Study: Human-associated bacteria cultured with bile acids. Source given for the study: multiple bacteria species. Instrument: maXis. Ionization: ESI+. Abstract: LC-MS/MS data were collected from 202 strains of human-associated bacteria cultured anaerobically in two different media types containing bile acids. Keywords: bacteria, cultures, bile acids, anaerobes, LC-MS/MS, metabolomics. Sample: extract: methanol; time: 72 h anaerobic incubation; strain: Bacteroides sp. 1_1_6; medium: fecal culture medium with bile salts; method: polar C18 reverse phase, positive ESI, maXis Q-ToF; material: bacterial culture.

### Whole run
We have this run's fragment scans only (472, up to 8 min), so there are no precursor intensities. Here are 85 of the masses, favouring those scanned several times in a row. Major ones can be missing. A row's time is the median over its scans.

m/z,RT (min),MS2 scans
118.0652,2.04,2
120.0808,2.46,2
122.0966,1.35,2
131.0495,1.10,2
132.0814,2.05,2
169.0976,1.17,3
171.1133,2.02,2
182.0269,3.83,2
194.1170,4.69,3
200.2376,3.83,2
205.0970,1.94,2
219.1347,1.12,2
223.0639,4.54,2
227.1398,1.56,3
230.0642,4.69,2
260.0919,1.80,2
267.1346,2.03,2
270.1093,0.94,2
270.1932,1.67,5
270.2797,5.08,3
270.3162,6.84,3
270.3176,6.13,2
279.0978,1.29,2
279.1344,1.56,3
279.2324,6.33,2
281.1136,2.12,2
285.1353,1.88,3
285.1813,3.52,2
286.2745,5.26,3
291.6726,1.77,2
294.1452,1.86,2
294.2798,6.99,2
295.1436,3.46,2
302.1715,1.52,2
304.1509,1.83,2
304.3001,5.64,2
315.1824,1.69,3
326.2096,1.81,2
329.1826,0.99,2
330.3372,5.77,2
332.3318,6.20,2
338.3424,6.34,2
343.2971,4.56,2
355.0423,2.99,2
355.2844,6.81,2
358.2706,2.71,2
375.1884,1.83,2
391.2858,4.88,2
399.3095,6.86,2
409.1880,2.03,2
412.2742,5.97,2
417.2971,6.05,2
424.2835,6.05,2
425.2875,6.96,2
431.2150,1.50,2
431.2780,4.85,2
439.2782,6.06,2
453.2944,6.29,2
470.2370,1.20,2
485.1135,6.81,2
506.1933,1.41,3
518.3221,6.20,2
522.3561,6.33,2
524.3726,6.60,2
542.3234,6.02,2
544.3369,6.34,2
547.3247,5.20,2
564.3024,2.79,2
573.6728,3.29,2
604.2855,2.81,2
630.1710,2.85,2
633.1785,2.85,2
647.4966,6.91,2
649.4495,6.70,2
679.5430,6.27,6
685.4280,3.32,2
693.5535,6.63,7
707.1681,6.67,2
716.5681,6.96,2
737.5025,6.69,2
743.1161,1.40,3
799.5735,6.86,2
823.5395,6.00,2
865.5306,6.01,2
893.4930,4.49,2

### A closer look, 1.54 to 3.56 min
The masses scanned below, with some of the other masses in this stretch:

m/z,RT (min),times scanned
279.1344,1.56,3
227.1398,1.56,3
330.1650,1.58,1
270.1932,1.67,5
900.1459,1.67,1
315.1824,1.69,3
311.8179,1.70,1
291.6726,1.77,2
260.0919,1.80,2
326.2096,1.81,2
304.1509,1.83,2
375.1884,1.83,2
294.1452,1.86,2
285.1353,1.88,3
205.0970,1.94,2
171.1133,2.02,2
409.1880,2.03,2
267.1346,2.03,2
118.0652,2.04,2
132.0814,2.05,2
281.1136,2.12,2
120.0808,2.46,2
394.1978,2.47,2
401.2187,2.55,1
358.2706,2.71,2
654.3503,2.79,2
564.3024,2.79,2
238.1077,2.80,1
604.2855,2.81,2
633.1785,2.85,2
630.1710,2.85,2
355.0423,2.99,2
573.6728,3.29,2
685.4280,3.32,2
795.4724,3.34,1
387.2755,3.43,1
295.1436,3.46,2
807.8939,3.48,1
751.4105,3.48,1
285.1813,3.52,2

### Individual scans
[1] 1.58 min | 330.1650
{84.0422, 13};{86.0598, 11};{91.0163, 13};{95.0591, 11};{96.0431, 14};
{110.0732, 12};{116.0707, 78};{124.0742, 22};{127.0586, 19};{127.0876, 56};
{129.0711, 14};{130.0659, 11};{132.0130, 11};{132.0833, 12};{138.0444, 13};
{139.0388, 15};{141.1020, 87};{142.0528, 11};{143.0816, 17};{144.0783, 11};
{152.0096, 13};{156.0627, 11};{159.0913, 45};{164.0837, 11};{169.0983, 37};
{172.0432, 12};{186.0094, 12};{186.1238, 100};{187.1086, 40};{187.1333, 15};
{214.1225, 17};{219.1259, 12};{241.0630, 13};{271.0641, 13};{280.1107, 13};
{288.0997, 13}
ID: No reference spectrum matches. No confident formula. Small ions: 159.0913 C10H11N2+, 130.0659 C9H8N+, 116.0707 C5H10NO2+, 86.0598 C4H8NO+.

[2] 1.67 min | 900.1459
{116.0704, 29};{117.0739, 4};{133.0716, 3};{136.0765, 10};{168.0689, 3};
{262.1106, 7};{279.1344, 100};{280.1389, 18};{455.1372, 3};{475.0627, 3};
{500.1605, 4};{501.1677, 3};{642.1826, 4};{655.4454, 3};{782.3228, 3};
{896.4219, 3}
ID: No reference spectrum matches. No confident formula. Small ions: 136.0765 C8H10NO+, 116.0704 C5H10NO2+.

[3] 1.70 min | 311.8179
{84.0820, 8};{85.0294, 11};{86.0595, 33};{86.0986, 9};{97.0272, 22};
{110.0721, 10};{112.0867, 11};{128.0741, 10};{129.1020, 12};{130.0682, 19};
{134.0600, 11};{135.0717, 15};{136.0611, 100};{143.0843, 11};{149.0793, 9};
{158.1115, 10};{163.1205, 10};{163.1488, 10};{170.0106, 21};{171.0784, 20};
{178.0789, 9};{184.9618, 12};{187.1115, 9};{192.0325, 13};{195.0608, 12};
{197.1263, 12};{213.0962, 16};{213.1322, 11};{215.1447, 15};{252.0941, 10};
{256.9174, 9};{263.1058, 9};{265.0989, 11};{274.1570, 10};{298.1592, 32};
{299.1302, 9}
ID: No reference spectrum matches. No confident formula. Small ions: 86.0595 C4H8NO+.

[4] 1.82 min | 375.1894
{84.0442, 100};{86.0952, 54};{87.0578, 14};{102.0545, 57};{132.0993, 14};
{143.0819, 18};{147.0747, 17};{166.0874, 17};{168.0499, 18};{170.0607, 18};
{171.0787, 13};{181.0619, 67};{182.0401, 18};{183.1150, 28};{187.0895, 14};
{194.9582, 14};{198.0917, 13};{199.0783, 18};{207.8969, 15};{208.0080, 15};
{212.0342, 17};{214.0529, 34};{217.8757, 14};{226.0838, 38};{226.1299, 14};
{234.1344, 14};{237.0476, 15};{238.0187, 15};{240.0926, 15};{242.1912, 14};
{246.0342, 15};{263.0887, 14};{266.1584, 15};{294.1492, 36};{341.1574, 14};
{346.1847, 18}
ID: Best ion formula, uncertain: C15H27N4O7+. A better scan would help confirm this.

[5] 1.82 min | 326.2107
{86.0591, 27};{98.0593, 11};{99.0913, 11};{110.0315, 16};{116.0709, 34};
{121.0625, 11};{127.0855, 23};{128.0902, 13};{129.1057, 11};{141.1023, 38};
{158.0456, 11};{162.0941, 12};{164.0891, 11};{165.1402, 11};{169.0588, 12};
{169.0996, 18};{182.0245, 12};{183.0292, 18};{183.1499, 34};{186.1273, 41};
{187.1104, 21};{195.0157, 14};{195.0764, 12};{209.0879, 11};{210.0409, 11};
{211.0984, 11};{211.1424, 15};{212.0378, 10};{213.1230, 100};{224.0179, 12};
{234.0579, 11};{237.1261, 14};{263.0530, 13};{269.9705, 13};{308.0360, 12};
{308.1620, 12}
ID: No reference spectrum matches. No confident formula. Small ions: 116.0709 C5H10NO2+, 99.0913 C5H11N2+, 86.0591 C4H8NO+.

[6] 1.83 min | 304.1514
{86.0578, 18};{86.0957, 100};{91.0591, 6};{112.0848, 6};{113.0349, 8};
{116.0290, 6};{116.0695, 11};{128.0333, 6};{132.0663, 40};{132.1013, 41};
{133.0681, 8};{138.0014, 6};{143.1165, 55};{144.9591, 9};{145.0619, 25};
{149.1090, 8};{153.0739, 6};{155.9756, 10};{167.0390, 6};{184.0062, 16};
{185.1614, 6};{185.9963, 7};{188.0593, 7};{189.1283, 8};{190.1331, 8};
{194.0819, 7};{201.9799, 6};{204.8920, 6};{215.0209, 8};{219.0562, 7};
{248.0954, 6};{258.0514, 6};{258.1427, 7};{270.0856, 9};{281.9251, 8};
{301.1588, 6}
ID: Best ion formula, uncertain: C12H22N3O6+. A better scan would help confirm this.
Ranked candidates for C12H21N3O6 [M+H]+: Gly-Asp-Leu, CC(C)CC(NC(=O)C(CC(=O)O)NC(=O)CN)C(=O)O (16%); Asp-Gly-Leu, CC(C)CC(NC(=O)CNC(=O)C(N)CC(=O)O)C(=O)O (14%); Gly-Asp-Ile, CCC(C)C(NC(=O)C(CC(=O)O)NC(=O)CN)C(=O)O (9%); Asp-Gly-Ile, CCC(C)C(NC(=O)CNC(=O)C(N)CC(=O)O)C(=O)O (8%); none of these (53%)

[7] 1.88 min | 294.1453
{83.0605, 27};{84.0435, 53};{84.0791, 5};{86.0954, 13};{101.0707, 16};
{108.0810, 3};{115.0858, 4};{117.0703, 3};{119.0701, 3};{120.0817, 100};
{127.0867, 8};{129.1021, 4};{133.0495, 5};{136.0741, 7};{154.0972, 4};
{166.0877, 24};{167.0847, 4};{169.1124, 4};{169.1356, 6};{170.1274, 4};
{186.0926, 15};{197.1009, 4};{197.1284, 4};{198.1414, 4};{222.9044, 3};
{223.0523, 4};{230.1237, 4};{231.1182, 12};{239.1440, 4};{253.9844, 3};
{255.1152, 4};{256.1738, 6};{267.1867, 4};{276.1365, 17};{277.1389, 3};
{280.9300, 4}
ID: [M+H]+ of C14H19N3O4; probably Gln-Phe, NC(=O)CCC(N)C(=O)NC(Cc1ccccc1)C(=O)O or a near isomer. Class: Carboxylic acids and derivatives. A better scan would help confirm this.

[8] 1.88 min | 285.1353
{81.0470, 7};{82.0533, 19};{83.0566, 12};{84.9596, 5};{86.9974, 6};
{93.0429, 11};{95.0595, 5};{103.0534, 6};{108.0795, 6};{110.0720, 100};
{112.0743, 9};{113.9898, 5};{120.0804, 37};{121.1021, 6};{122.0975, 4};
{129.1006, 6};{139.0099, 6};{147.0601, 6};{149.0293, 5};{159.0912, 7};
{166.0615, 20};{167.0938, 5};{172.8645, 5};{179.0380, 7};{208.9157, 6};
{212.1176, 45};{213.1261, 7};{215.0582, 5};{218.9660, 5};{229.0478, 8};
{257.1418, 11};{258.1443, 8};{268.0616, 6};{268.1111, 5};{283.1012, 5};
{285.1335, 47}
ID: [M+H]+ of C15H16N4O2; a weak lead is CYCLO(-HIS-PHE), O=C1NC(Cc2cnc[nH]2)C(=O)NC1Cc1ccccc1 or something close to it. Class: Carboxylic acids and derivatives.

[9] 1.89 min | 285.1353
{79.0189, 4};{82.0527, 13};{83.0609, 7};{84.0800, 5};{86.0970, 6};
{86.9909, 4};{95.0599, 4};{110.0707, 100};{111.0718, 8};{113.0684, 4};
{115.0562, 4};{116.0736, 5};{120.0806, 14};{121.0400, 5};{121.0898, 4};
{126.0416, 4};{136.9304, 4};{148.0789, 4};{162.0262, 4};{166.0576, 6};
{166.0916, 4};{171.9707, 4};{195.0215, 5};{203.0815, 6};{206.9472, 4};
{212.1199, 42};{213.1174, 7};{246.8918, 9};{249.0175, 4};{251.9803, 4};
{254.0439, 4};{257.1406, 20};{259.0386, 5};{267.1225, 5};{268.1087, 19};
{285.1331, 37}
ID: [M+H]+ of C15H16N4O2; a weak lead is CYCLO(-HIS-PHE), O=C1NC(Cc2cnc[nH]2)C(=O)NC1Cc1ccccc1 or something close to it. Class: Carboxylic acids and derivatives.

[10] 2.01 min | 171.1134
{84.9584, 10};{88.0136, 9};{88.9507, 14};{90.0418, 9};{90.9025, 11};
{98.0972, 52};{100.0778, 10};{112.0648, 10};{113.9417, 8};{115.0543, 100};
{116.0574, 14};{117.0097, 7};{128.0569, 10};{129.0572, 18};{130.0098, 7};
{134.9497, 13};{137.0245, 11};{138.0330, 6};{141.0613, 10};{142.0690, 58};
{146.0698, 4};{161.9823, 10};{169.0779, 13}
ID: Best ion formula, uncertain: C8H15N2O2+. Some main peaks are unassigned, so the spectrum may be mixed.

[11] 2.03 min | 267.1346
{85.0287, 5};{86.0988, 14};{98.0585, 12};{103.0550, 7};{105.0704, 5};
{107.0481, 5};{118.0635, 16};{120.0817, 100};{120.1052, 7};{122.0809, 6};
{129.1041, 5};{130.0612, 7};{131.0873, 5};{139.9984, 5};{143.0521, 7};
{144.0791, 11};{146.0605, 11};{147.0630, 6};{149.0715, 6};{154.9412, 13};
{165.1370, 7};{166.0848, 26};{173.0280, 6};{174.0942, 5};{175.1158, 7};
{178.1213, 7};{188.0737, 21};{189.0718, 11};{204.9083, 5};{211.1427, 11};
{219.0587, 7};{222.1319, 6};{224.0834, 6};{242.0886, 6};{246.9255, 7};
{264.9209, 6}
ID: Ion formula C13H19N2O4+; adduct and structure open. A better scan would help confirm this.

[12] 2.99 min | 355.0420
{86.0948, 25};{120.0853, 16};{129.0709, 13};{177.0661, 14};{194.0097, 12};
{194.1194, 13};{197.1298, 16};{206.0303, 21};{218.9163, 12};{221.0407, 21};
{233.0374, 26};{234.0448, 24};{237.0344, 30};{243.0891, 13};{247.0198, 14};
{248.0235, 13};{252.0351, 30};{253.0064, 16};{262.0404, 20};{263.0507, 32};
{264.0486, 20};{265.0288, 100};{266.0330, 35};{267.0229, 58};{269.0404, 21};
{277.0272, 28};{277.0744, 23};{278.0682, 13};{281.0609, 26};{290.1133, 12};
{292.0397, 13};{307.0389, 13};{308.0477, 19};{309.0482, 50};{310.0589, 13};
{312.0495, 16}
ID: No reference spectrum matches. No confident formula. Mass differences fit CH4S to 307.0389, C3H2O3 to 269.0404.

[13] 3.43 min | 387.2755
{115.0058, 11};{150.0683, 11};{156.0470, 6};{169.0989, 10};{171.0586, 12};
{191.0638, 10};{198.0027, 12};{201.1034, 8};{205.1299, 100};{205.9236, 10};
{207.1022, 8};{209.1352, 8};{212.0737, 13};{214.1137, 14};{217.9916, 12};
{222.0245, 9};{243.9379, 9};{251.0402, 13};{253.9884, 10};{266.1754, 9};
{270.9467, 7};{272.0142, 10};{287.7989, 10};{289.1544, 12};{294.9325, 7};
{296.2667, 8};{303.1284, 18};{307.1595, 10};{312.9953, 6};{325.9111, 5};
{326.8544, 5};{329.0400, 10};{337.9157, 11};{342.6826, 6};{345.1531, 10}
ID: Best ion formula, uncertain: C20H36N4NaO2+. A better scan would help confirm this. Some main peaks are unassigned, so the spectrum may be mixed.

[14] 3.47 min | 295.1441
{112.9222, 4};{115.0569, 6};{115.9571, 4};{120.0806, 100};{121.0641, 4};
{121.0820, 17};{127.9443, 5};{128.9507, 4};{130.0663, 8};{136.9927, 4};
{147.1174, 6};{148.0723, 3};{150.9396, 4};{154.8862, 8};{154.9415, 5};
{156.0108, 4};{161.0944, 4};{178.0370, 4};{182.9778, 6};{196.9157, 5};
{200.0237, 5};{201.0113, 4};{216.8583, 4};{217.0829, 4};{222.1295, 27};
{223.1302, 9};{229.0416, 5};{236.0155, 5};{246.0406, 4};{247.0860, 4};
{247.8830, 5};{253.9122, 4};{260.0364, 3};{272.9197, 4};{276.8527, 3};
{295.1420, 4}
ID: Likely formula C18H18N2O2 ([M+H]+, ion C18H19N2O2+).

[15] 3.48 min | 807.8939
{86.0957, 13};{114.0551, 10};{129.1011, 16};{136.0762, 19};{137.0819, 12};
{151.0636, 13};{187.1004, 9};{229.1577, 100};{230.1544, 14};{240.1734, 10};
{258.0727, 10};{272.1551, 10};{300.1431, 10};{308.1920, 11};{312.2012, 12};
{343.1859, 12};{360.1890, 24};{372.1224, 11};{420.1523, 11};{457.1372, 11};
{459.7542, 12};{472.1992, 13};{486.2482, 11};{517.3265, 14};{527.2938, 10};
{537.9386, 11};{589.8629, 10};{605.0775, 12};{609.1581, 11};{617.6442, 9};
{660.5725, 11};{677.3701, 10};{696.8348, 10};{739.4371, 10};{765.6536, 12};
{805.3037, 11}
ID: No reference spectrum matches. No confident formula. Small ions: 136.0762 C8H10NO+, 114.0551 C5H8NO2+, 86.0957 C5H12N+.

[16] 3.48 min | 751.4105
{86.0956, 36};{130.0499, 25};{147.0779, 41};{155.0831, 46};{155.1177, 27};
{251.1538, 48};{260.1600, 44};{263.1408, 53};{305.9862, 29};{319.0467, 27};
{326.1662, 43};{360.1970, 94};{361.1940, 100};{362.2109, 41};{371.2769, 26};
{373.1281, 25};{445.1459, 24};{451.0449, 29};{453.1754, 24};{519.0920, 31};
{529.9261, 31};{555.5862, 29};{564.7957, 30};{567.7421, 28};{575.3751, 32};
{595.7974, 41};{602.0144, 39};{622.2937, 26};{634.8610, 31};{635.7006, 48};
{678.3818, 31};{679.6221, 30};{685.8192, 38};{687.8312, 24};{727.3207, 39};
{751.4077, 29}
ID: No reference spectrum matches. No confident formula. Mass differences fit C6H8O6 to 575.3751. Small ions: 130.0499 C5H8NO3+, 86.0956 C5H12N+.

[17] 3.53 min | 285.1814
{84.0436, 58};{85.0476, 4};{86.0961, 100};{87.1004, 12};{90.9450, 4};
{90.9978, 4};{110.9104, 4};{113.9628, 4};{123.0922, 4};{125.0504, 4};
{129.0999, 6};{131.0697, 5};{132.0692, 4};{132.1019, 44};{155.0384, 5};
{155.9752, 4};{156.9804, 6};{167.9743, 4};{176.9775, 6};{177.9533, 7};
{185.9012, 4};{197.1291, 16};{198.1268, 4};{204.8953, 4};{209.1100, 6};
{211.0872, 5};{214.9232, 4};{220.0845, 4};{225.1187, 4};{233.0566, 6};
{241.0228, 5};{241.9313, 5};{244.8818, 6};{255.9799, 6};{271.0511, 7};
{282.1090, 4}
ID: Likely formula C14H24N2O4 ([M+H]+, ion C14H25N2O4+). Class: Carboxylic acids and derivatives.

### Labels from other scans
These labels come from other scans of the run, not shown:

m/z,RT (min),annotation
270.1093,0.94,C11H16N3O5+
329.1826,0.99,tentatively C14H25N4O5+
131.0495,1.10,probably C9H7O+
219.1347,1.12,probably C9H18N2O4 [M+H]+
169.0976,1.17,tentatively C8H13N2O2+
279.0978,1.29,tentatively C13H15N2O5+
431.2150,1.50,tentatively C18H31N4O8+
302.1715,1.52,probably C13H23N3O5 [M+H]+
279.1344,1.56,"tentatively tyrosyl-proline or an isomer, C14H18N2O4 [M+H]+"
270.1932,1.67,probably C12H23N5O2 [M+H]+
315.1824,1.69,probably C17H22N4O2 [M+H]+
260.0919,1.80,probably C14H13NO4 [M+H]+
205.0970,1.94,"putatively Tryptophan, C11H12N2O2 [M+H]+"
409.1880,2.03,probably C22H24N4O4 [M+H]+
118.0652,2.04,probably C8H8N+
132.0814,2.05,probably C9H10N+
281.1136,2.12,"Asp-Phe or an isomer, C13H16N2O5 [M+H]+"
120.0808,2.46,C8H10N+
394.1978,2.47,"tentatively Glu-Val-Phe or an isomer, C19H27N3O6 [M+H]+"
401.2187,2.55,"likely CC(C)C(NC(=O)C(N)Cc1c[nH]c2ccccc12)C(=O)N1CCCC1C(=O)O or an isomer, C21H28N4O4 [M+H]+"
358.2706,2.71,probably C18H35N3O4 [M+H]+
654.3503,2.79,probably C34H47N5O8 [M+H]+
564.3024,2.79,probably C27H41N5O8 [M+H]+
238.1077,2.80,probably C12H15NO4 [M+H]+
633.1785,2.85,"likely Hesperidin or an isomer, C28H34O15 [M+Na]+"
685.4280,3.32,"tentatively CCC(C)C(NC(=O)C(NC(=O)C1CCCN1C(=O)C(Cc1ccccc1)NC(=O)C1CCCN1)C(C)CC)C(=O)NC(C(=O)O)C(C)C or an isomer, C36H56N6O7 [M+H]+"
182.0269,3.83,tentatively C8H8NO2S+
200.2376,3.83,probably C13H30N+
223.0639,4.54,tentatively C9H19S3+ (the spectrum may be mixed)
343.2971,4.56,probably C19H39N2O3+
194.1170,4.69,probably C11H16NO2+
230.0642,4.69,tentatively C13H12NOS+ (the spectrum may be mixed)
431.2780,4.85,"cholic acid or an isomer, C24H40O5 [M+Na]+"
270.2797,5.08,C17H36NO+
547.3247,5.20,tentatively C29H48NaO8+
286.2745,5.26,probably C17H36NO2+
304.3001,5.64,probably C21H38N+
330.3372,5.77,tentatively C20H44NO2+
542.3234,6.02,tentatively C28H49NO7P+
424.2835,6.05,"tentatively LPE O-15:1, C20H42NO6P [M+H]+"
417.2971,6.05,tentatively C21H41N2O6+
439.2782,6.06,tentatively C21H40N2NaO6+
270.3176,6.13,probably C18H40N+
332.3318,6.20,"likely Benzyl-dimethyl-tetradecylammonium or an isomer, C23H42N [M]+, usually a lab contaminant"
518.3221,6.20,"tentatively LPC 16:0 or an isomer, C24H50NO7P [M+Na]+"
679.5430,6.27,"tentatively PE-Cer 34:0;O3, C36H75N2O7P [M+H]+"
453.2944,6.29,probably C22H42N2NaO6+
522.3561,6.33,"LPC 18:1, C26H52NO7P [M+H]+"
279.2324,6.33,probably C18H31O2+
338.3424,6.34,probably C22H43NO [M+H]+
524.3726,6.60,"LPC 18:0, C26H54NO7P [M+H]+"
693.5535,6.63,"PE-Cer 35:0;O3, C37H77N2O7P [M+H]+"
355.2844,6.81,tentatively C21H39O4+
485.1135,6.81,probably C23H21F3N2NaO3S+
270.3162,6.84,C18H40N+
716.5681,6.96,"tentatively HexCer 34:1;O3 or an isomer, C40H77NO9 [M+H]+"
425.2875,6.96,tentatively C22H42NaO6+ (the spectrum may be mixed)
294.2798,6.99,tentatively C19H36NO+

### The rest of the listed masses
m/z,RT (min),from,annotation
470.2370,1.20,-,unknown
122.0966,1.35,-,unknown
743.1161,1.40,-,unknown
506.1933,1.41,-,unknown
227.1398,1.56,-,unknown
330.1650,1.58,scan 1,unknown
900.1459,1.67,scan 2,unknown
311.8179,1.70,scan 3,unknown
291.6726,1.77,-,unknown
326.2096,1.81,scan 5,unknown
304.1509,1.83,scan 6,tentatively C12H22N3O6+
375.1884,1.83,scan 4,tentatively C15H27N4O7+
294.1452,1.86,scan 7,"likely Gln-Phe or an isomer, C14H19N3O4 [M+H]+"
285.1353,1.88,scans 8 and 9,"tentatively CYCLO(-HIS-PHE) or an isomer, C15H16N4O2 [M+H]+"
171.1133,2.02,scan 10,tentatively C8H15N2O2+ (the spectrum may be mixed)
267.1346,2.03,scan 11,probably C13H19N2O4+
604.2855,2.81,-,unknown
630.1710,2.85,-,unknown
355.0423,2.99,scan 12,unknown
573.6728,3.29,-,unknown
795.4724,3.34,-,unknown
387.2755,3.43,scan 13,tentatively C20H36N4NaO2+ (the spectrum may be mixed)
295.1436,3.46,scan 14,probably C18H18N2O2 [M+H]+
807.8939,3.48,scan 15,unknown
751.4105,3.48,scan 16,unknown
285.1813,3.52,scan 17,probably C14H24N2O4 [M+H]+
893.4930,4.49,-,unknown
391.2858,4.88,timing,probably [M+H-H2O]+ of the molecule that gives 431.2780 (cholic acid or an isomer)
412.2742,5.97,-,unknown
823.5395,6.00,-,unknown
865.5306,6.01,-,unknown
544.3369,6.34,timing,probably [M+Na]+ of the molecule that gives 522.3561 (LPC 18:1)
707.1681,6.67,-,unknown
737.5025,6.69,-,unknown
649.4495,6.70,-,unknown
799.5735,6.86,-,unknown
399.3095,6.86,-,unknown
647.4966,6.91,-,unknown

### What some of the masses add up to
- At 4.85 min, 2 masses probably come from one molecule, cholic acid or an isomer (C24H40O5): 431.2780 [M+Na]+ and 391.2858 [M+H-H2O]+.
- At 6.33 min, 2 masses probably come from one molecule, LPC 18:1 (C26H52NO7P): 522.3561 [M+H]+ and 544.3369 [M+Na]+.